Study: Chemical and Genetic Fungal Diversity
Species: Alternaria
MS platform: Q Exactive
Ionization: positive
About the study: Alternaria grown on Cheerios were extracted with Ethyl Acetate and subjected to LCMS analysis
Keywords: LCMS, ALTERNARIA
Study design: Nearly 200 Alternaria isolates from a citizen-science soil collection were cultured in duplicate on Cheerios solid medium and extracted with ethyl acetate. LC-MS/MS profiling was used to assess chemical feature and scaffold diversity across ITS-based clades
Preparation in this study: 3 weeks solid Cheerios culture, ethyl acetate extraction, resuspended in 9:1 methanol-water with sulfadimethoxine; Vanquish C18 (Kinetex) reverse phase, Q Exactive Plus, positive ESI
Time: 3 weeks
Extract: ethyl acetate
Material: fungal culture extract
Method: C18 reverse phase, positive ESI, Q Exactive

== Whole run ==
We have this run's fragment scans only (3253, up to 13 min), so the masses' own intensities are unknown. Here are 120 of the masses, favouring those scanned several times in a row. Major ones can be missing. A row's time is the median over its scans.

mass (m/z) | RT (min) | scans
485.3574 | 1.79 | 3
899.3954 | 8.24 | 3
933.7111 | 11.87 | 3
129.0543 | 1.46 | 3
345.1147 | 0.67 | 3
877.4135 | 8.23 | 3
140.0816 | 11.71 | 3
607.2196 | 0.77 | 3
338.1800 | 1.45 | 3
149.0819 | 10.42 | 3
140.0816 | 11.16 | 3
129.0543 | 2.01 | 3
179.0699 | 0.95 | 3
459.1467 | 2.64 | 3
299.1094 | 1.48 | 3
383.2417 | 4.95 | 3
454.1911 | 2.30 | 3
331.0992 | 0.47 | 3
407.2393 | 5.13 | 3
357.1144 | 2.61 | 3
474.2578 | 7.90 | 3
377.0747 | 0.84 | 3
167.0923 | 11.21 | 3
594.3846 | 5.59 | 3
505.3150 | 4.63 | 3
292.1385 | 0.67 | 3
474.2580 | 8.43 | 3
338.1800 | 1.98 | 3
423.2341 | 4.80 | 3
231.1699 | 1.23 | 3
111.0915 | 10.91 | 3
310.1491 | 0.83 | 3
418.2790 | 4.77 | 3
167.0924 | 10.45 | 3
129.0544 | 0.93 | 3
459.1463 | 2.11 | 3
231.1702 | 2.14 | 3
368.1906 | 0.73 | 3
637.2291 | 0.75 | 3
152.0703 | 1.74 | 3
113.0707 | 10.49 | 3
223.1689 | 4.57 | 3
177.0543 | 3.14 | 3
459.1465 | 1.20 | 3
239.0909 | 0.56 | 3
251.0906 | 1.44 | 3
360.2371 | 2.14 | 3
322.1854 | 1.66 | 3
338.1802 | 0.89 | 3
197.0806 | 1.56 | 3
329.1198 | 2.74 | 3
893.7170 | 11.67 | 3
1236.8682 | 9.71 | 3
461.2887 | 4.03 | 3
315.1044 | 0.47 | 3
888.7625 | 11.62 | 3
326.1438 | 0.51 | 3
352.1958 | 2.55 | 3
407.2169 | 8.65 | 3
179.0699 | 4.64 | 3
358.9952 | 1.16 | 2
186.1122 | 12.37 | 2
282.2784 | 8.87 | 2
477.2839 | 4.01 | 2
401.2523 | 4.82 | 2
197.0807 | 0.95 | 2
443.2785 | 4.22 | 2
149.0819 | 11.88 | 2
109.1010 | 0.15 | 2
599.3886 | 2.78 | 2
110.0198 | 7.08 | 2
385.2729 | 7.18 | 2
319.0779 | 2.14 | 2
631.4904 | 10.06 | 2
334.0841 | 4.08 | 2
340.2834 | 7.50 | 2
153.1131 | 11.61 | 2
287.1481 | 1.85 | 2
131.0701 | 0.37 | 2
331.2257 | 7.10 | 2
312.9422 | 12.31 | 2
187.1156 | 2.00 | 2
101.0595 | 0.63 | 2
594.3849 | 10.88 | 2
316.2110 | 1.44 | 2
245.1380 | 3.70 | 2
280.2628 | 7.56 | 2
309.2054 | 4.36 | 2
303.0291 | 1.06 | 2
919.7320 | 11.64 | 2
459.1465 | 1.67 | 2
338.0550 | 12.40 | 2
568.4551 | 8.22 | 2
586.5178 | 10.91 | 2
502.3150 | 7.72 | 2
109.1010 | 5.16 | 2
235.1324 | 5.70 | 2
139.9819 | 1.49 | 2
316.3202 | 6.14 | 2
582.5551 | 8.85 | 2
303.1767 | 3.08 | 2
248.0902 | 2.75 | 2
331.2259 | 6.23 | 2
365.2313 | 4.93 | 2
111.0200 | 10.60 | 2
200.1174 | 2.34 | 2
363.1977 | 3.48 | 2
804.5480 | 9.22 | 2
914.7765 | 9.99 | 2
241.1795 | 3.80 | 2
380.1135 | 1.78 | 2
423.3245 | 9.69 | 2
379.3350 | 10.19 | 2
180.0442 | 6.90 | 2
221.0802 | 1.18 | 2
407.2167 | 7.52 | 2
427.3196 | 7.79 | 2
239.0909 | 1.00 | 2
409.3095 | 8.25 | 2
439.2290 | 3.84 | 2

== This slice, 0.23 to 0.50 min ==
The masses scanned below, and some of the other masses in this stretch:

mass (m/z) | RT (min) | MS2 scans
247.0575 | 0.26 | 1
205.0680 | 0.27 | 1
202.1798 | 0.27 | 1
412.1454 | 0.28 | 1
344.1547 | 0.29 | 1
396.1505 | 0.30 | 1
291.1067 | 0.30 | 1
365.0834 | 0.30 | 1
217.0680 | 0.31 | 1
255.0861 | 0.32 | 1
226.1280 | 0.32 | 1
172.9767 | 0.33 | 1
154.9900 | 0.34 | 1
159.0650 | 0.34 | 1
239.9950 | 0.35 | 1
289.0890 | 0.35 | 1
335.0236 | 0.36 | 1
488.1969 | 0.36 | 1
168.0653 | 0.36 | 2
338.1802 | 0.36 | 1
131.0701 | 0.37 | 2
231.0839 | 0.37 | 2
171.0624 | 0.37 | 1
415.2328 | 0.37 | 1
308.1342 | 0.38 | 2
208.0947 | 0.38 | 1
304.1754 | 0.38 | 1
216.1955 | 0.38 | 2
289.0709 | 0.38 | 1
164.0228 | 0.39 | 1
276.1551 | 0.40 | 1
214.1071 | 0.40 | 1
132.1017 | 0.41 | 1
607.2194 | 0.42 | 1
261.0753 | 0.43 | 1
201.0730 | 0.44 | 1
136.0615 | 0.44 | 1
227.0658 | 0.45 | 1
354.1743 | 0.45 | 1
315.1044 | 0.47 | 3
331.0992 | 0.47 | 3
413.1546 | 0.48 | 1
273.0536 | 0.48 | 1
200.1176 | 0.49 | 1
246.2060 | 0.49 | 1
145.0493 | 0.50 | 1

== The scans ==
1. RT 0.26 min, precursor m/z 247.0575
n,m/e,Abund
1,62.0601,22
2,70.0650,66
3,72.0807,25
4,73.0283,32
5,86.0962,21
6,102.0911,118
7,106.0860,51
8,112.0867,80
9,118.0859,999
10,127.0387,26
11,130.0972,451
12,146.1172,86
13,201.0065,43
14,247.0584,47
Ion formula probably C6H16O8P+. A better scan would help confirm this. Much of the strong signal is not assigned to this ion.

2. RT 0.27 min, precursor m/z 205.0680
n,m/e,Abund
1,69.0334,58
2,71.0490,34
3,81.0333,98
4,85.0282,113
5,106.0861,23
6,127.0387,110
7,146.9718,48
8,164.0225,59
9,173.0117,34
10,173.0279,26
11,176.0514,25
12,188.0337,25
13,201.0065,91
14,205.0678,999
Small ions: 81.0333 C5H5O+, 69.0334 C4H5O+.

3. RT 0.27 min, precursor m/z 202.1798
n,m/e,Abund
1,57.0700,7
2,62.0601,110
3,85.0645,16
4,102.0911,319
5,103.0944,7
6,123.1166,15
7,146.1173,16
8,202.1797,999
Likely 4-Hydroxy-1-(2-hydroxyethyl)-2,2,6,6-tetramethylpiperidine, CC1(C)CC(O)CC(C)(C)N1CCO (C11H23NO2, [M+H]+).
Chance of each structure for C11H23NO2 [M+H]+:
- 0.78 4-Hydroxy-1-(2-hydroxyethyl)-2,2,6,6-tetramethylpiperidine, CC1(C)CC(O)CC(C)(C)N1CCO
- 0.04 1-(2-hydroxyethyl)-2,2,5,6-tetramethylpiperidin-4-ol, CC1C(O)CC(C)(C)N(CCO)C1C
- 0.04 1-(2-hydroxyethyl)-2,2,5,5-tetramethylpiperidin-4-ol, CC1(C)CN(CCO)C(C)(C)CC1O
- 0.14 something else
Peaks:
- 202.1797 C11H24NO2+ (precursor)
- 146.1173 C7H16NO2+
- 123.1166 C9H15+
- 102.0911 C5H12NO+
- 85.0645 C5H9O+
- 62.0601 C2H8NO+

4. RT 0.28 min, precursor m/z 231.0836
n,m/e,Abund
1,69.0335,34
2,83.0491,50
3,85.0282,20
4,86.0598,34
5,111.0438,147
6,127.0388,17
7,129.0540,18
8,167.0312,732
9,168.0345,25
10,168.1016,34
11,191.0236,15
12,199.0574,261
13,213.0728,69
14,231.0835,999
Ion formula probably C8H16NaO6+. This spectrum alone may not be enough to confirm it.
Peaks:
- 231.0835 C8H16NaO6+ (precursor)
- 213.0728 C8H14NaO5+
- 199.0574 C7H12NaO5+
- 111.0438 C6H7O2+
- 83.0491 C5H7O+
- 69.0335 C4H5O+

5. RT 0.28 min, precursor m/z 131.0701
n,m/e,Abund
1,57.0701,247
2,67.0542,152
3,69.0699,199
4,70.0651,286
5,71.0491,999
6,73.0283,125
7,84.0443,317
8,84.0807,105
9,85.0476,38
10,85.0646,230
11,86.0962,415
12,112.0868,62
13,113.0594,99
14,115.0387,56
Losses from the precursor: CH2O2 to 85.0646, C2H4O2 to 71.0491, CH2O2 + H2O to 67.0542, C2H2O3 to 57.0701. Small ions: 115.0387 C5H7O3+, 113.0594 C6H9O2+, 85.0646 C5H9O+, 84.0443 C4H6NO+, 73.0283 C3H5O2+, 71.0491 C4H7O+, 70.0651 C4H8N+, 69.0699 C5H9+, 67.0542 C5H7+, 57.0701 C4H9+.

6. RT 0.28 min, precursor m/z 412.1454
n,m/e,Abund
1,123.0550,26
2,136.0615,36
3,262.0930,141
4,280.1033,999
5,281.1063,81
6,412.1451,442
Likely formula C16H21N5O8 ([M+H]+, ion C16H22N5O8+).
Chance of each structure for C16H21N5O8 [M+H]+:
- 0.16 O=C(O)CCCC(Nc1ncnc2c1ncn2C1OC(CO)C(O)C1O)C(=O)O (in silico)
- 0.08 CC1(C(=O)[O-])Nc2c3ncn(C4OC(CO)C(O)C4O)c3nc[n+]2C(C)(O)C1O
- 0.76 something else
Peaks:
- 412.1451 C16H22N5O8+ (precursor)
- 280.1033 C11H14N5O4+
- 262.0930 C11H12N5O3+

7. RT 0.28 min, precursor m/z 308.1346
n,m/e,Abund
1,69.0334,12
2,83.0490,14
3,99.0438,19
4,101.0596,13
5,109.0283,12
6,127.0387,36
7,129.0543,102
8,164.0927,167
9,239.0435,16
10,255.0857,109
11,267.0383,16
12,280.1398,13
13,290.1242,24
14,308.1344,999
Losses from the precursor: H2O to 290.1242. Small ions: 164.0927 C7H10N5+, 129.0543 C6H9O3+, 127.0387 C6H7O3+, 101.0596 C5H9O2+, 99.0438 C5H7O2+, 83.0490 C5H7O+, 69.0334 C4H5O+.

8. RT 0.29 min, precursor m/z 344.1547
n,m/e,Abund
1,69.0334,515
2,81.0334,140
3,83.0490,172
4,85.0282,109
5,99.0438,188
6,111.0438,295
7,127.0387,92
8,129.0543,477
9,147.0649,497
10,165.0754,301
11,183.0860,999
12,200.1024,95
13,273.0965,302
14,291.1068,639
Likely formula C12H22O10 ([M+NH4]+, ion C12H26NO10+).
Peaks:
- 291.1068 C12H19O8+
- 273.0965 C12H17O7+
- 183.0860 C6H15O6+
- 165.0754 C6H13O5+
- 147.0649 C6H11O4+
- 129.0543 C6H9O3+
- 127.0387 C6H7O3+
- 111.0438 C6H7O2+
- 99.0438 C5H7O2+
- 85.0282 C4H5O2+
- 83.0490 C5H7O+
- 81.0334 C5H5O+
- 69.0334 C4H5O+

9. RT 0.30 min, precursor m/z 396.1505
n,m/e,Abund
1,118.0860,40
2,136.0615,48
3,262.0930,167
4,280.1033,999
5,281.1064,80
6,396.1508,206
Likely formula C16H21N5O7 ([M+H]+, ion C16H22N5O7+).
Chance of each structure for C16H21N5O7 [M+H]+:
- 0.27 CC1(C(=O)O)N=C2c3ncn(C4CC(O)C(CO)O4)c3N=CN2C(C)(O)C1O
- 0.05 O=C(O)CCCC(Nc1ncnc2c1ncn2C1CC(O)C(CO)O1)C(=O)O (in silico)
- 0.68 something else
Peaks:
- 396.1508 C16H22N5O7+ (precursor)
- 280.1033 C11H14N5O4+
- 262.0930 C11H12N5O3+
- 136.0615 C5H6N5+
- 118.0860 C5H12NO2+

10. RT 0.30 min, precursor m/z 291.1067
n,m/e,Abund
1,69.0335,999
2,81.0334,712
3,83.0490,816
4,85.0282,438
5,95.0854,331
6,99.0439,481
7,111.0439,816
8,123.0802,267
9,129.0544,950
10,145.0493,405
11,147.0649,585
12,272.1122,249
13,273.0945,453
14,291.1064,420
Comes out with scan 8, and the two masses fit one molecule, C12H22O10, as [M+NH4]+ there and [M+H-2H2O]+ here. So this ion is probably C12H19O8+.
Peaks:
- 291.1064 C12H19O8+ (precursor)
- 147.0649 C6H11O4+
- 145.0493 C6H9O4+
- 129.0544 C6H9O3+
- 123.0802 C8H11O+
- 111.0439 C6H7O2+
- 99.0439 C5H7O2+
- 95.0854 C7H11+
- 85.0282 C4H5O2+
- 83.0490 C5H7O+
- 81.0334 C5H5O+
- 69.0335 C4H5O+

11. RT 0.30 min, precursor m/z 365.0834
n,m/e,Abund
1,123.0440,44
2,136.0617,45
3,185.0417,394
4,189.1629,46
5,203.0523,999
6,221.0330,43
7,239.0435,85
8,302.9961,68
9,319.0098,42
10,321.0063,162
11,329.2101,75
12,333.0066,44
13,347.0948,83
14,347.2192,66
Appears at about the same time as scan 8, and together they fit one molecule, C12H22O10, as [M+NH4]+ there and [M+K]+ here. The ion is then C12H22KO10+.

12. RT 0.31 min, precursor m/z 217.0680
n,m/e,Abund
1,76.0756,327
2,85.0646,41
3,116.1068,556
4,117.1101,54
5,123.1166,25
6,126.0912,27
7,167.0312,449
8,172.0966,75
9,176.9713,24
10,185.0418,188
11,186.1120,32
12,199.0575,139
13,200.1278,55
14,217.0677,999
Ion formula probably C7H14NaO6+. A better scan would help confirm this.

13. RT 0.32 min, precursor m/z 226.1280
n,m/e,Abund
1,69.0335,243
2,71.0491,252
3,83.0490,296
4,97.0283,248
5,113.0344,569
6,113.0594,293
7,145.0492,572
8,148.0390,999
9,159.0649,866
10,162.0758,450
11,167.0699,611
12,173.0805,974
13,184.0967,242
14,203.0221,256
Ion formula probably C8H20NO6+. This spectrum alone may not be enough to confirm it.
Peaks:
- 173.0805 C8H13O4+
- 162.0758 C6H12NO4+
- 159.0649 C7H11O4+
- 145.0492 C6H9O4+
- 113.0594 C6H9O2+
- 97.0283 C5H5O2+
- 83.0490 C5H7O+
- 71.0491 C4H7O+
- 69.0335 C4H5O+

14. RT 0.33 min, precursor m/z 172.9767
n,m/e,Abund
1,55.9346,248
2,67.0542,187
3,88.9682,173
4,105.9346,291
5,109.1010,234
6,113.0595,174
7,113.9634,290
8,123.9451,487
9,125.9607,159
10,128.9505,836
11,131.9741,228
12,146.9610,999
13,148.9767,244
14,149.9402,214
Likely inorganic or metal-containing ion.

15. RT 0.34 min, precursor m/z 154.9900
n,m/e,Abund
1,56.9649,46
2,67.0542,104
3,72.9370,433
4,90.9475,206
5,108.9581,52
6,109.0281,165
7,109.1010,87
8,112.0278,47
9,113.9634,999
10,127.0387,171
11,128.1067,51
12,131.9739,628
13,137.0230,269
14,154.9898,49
Likely iron adduct ion: FeC4H7N2O+.

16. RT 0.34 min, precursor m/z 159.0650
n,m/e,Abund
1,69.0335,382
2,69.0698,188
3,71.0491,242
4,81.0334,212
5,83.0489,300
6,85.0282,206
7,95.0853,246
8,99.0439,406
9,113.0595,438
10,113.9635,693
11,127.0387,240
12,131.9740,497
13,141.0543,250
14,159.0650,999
Ion formula C7H11O4+; adduct and structure open.
Peaks:
- 159.0650 C7H11O4+ (precursor)
- 141.0543 C7H9O3+
- 127.0387 C6H7O3+
- 113.0595 C6H9O2+
- 99.0439 C5H7O2+
- 85.0282 C4H5O2+
- 83.0489 C5H7O+
- 81.0334 C5H5O+
- 71.0491 C4H7O+
- 69.0698 C5H9+
- 69.0335 C4H5O+

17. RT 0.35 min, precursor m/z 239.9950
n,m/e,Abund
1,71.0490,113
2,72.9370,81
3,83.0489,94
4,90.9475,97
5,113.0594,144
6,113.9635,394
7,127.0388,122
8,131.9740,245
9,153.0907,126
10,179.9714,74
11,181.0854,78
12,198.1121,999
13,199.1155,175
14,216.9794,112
Not annotated.

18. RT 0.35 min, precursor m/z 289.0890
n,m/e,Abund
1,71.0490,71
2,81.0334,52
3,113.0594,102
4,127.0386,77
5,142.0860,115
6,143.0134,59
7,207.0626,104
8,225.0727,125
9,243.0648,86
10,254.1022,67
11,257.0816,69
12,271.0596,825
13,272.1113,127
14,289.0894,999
Losses from the precursor: CH2O2 + H2O to 225.0727. Small ions: 142.0860 C7H12NO2+, 127.0386 C6H7O3+, 113.0594 C6H9O2+, 81.0334 C5H5O+, 71.0490 C4H7O+.

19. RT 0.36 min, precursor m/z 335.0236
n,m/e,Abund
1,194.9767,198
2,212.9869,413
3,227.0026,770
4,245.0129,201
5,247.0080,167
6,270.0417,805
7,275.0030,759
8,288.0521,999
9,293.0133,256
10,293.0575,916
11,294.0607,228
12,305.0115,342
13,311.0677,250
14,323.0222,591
Losses from the precursor: C2H2O to 293.0133, C2H4O2 to 275.0030.

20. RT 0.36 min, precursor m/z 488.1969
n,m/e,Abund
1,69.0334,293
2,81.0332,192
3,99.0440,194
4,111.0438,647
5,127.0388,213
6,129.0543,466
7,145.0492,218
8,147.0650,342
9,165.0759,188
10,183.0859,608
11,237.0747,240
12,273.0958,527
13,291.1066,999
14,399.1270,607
Likely formula C18H30O14 ([M+NH4]+, ion C18H34NO14+).
Chance of each structure for C18H30O14 [M+NH4]+:
- 0.19 CC(CCC(=O)OCC1(OC2OC(CO)C(O)C(O)C2O)OC(CO)C(O)C1O)C(=O)O
- 0.13 O=C(CCCCC(=O)OC1OC(CO)C(O)C(O)C1O)OC1OC(CO)C(O)C(O)C1O
- 0.09 O=C(O)CCCCC(=O)OCC1(OC2OC(CO)C(O)C(O)C2O)OC(CO)C(O)C1O
- 0.08 OCC1OC(OC2C(CO)OC(OC3C(O)C=COC3CO)C(O)C2O)C(O)C(O)C1O
- 0.04 CC(=O)OCCCC(=O)OCC1(OC2OC(CO)C(O)C(O)C2O)OC(CO)C(O)C1O
- 0.47 something else
Peaks:
- 399.1270 C18H23O10+
- 291.1066 C12H19O8+
- 237.0747 C12H13O5+
- 183.0859 C6H15O6+
- 165.0759 C6H13O5+
- 147.0650 C6H11O4+
- 145.0492 C6H9O4+
- 129.0543 C6H9O3+
- 127.0388 C6H7O3+
- 111.0438 C6H7O2+
- 99.0440 C5H7O2+
- 81.0332 C5H5O+
- 69.0334 C4H5O+

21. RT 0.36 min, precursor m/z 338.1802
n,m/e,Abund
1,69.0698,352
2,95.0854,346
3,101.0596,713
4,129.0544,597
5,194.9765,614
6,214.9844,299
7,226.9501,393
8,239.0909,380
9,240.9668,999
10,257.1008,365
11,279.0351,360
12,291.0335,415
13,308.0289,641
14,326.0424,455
Ion formula probably C14H28NO8+. A better scan would help confirm this. Much of the strong signal is not assigned to this ion.

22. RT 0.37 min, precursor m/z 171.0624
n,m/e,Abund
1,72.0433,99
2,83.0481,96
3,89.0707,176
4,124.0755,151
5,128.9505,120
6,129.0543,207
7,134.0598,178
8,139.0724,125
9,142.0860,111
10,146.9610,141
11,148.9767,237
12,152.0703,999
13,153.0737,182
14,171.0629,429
Ion formula probably C6H12NaO4+. This spectrum alone may not be enough to confirm it. Much of the strong signal is not assigned to this ion.

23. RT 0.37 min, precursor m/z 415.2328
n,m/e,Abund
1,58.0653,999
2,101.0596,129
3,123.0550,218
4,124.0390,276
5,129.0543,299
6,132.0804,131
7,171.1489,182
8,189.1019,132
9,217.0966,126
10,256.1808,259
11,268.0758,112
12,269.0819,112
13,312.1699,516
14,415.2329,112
Likely Tentoxin, CC(C)CC1NC(=O)C(C)N(C)C(=O)CNC(=O)C(=Cc2ccccc2)N(C)C1=O or a close isomer (C22H30N4O4, [M+H]+).
Peaks:
- 415.2329 C22H31N4O4+ (precursor)
- 312.1699 C18H22N3O2+
- 256.1808 C16H22N3+
- 217.0966 C12H13N2O2+
- 189.1019 C11H13N2O+
- 171.1489 C9H19N2O+
- 132.0804 C9H10N+
- 129.0543 C6H9O3+
- 124.0390 C6H6NO2+
- 123.0550 C6H7N2O+
- 101.0596 C5H9O2+
- 58.0653 C3H8N+

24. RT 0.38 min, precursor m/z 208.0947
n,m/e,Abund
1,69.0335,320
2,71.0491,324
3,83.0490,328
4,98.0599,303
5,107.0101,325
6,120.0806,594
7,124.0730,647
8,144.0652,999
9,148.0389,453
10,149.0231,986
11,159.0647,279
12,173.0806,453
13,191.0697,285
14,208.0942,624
Ion formula probably C9H15NNaO3+. This ion alone may not settle the call.
Peaks:
- 208.0942 C9H15NNaO3+ (precursor)
- 144.0652 C6H10NO3+
- 124.0730 C5H11NNaO+
- 120.0806 C8H10N+
- 107.0101 C4H4NaO2+
- 98.0599 C5H8NO+
- 83.0490 C5H7O+
- 71.0491 C4H7O+
- 69.0335 C4H5O+

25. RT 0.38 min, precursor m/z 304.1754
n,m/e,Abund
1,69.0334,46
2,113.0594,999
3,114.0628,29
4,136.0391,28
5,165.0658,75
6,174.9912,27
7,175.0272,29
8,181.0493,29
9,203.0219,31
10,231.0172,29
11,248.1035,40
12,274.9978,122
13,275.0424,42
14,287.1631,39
Likely formula C14H22O6 ([M+NH4]+, ion C14H26NO6+). A better scan would help confirm this.
Chance of each structure for C14H22O6 [M+NH4]+:
- 0.47 C=C(C)C(=O)OCCOCCOCCOC(=O)C(=C)C
- 0.53 something else
Peaks:
- 113.0594 C6H9O2+
- 69.0334 C4H5O+

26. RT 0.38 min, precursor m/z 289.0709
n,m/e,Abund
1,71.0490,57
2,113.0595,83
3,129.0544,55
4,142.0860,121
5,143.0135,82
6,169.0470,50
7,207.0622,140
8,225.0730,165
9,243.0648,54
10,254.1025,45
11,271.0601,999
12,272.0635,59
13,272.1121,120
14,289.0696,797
Ion formula probably C15H13O6+.
Peaks:
- 289.0696 C15H13O6+ (precursor)
- 271.0601 C15H11O5+
- 243.0648 C14H11O4+
- 71.0490 C4H7O+

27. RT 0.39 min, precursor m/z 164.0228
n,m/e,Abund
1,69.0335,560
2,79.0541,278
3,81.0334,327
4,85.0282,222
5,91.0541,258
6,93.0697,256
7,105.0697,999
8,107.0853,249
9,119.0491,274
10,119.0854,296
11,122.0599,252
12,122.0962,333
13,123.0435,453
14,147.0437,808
Small ions: 85.0282 C4H5O2+.

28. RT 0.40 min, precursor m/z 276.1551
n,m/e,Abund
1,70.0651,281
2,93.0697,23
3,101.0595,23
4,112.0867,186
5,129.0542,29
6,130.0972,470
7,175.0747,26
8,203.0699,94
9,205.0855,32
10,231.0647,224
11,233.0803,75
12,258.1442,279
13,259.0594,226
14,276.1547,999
Likely formula C11H21N3O5 ([M+H]+, ion C11H22N3O5+). A better scan would help confirm this.
Peaks:
- 276.1547 C11H22N3O5+ (precursor)
- 258.1442 C11H20N3O4+
- 130.0972 C5H12N3O+
- 129.0542 C6H9O3+
- 112.0867 C5H10N3+
- 101.0595 C5H9O2+
- 93.0697 C7H9+
- 70.0651 C4H8N+

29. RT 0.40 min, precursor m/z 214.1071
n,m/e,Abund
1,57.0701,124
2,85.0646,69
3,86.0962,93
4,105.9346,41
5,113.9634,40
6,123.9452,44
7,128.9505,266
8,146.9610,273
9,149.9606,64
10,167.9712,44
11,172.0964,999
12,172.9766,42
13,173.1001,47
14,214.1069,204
Likely formula C10H15NO4 ([M+H]+, ion C10H16NO4+).
Peaks:
- 214.1069 C10H16NO4+ (precursor)
- 172.0964 C8H14NO3+
- 86.0962 C5H12N+
- 85.0646 C5H9O+
- 57.0701 C4H9+

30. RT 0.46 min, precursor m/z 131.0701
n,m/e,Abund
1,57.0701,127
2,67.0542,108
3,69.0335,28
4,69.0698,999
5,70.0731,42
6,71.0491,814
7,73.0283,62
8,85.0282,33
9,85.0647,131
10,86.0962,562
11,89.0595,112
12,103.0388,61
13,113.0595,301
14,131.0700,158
Losses from the precursor: H2O to 113.0595, CH2O2 to 85.0647, C2H4O2 to 71.0491, C2H2O3 to 57.0701. Small ions: 113.0595 C6H9O2+, 103.0388 C4H7O3+, 89.0595 C4H9O2+, 85.0647 C5H9O+, 73.0283 C3H5O2+, 71.0491 C4H7O+, 69.0698 C5H9+, 67.0542 C5H7+, 57.0701 C4H9+.

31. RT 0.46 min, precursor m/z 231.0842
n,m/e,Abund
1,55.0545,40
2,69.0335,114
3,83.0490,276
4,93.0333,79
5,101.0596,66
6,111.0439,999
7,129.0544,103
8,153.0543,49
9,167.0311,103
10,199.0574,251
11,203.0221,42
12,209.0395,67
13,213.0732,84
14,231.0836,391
Tentative formulas, best first: C8H16NaO6+, score 0.24. Losses from the precursor: CH4O to 199.0574. Small ions: 129.0544 C6H9O3+, 111.0439 C6H7O2+, 101.0596 C5H9O2+, 93.0333 C6H5O+, 83.0490 C5H7O+, 69.0335 C4H5O+.

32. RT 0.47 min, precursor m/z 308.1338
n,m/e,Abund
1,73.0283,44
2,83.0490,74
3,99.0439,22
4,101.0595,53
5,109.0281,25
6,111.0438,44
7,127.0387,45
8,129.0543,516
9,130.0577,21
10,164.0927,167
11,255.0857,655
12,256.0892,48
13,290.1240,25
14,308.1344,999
Ion formula probably C12H22NO8+. This ion alone may not settle the call.
Peaks:
- 308.1344 C12H22NO8+ (precursor)
- 255.0857 C12H15O6+
- 129.0543 C6H9O3+
- 127.0387 C6H7O3+
- 111.0438 C6H7O2+
- 101.0595 C5H9O2+
- 83.0490 C5H7O+
- 73.0283 C3H5O2+

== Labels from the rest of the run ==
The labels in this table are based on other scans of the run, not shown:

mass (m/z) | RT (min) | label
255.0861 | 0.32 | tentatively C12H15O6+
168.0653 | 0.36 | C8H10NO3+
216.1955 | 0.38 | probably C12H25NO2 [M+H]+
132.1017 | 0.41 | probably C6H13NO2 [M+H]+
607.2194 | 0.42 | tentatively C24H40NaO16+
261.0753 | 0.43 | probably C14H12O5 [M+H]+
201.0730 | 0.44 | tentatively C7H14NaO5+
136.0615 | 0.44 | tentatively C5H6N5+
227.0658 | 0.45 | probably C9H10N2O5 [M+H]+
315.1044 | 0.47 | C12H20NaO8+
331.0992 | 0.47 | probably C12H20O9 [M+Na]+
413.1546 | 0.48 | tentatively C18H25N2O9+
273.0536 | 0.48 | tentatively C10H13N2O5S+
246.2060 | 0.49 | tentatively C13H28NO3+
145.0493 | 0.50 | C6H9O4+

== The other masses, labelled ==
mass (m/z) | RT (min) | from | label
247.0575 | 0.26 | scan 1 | tentatively C6H16O8P+ (the spectrum may be mixed)
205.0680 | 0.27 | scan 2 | unassigned
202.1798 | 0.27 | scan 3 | likely 4-Hydroxy-1-(2-hydroxyethyl)-2,2,6,6-tetramethylpiperidine, C11H23NO2 [M+H]+, usually a lab contaminant
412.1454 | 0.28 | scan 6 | probably C16H21N5O8 [M+H]+
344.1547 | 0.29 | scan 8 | probably C12H22O10 [M+NH4]+
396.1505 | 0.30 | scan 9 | probably C16H21N5O7 [M+H]+
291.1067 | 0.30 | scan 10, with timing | probably [M+H-2H2O]+ of the molecule that gives 344.1547 (C12H22O10)
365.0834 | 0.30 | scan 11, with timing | probably [M+K]+ of the molecule that gives 344.1547 (C12H22O10)
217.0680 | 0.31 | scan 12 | tentatively C7H14NaO6+
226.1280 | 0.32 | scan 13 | tentatively C8H20NO6+
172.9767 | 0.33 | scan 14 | probably an inorganic or metal-containing ion
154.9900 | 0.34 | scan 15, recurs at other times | probably an iron adduct ion (perhaps background, or a peak's tail)
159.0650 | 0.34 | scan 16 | C7H11O4+
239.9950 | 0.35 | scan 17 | unassigned
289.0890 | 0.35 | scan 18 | unassigned
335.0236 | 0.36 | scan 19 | unassigned
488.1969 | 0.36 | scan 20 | probably C18H30O14 [M+NH4]+
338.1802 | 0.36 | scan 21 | tentatively C14H28NO8+ (the spectrum may be mixed)
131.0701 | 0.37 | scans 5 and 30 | unassigned
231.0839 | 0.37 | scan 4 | tentatively C8H16NaO6+
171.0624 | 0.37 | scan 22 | tentatively C6H12NaO4+ (the spectrum may be mixed)
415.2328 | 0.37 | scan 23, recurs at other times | likely Tentoxin or an isomer, C22H30N4O4 [M+H]+ (perhaps background, or a peak's tail)
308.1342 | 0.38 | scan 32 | tentatively C12H22NO8+
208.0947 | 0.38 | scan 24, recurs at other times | tentatively C9H15NNaO3+ (perhaps background, or a peak's tail)
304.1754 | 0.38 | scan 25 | probably C14H22O6 [M+NH4]+
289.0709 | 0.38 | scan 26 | tentatively C15H13O6+
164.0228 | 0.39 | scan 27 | unassigned
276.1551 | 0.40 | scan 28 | probably C11H21N3O5 [M+H]+
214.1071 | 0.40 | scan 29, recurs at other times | probably C10H15NO4 [M+H]+ (perhaps background, or a peak's tail)
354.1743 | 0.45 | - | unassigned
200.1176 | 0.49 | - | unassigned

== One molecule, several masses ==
- At 0.29 min, 3 masses probably come from one molecule, C12H22O10: 344.1547 [M+NH4]+, 365.0834 [M+K]+ and 291.1067 [M+H-2H2O]+.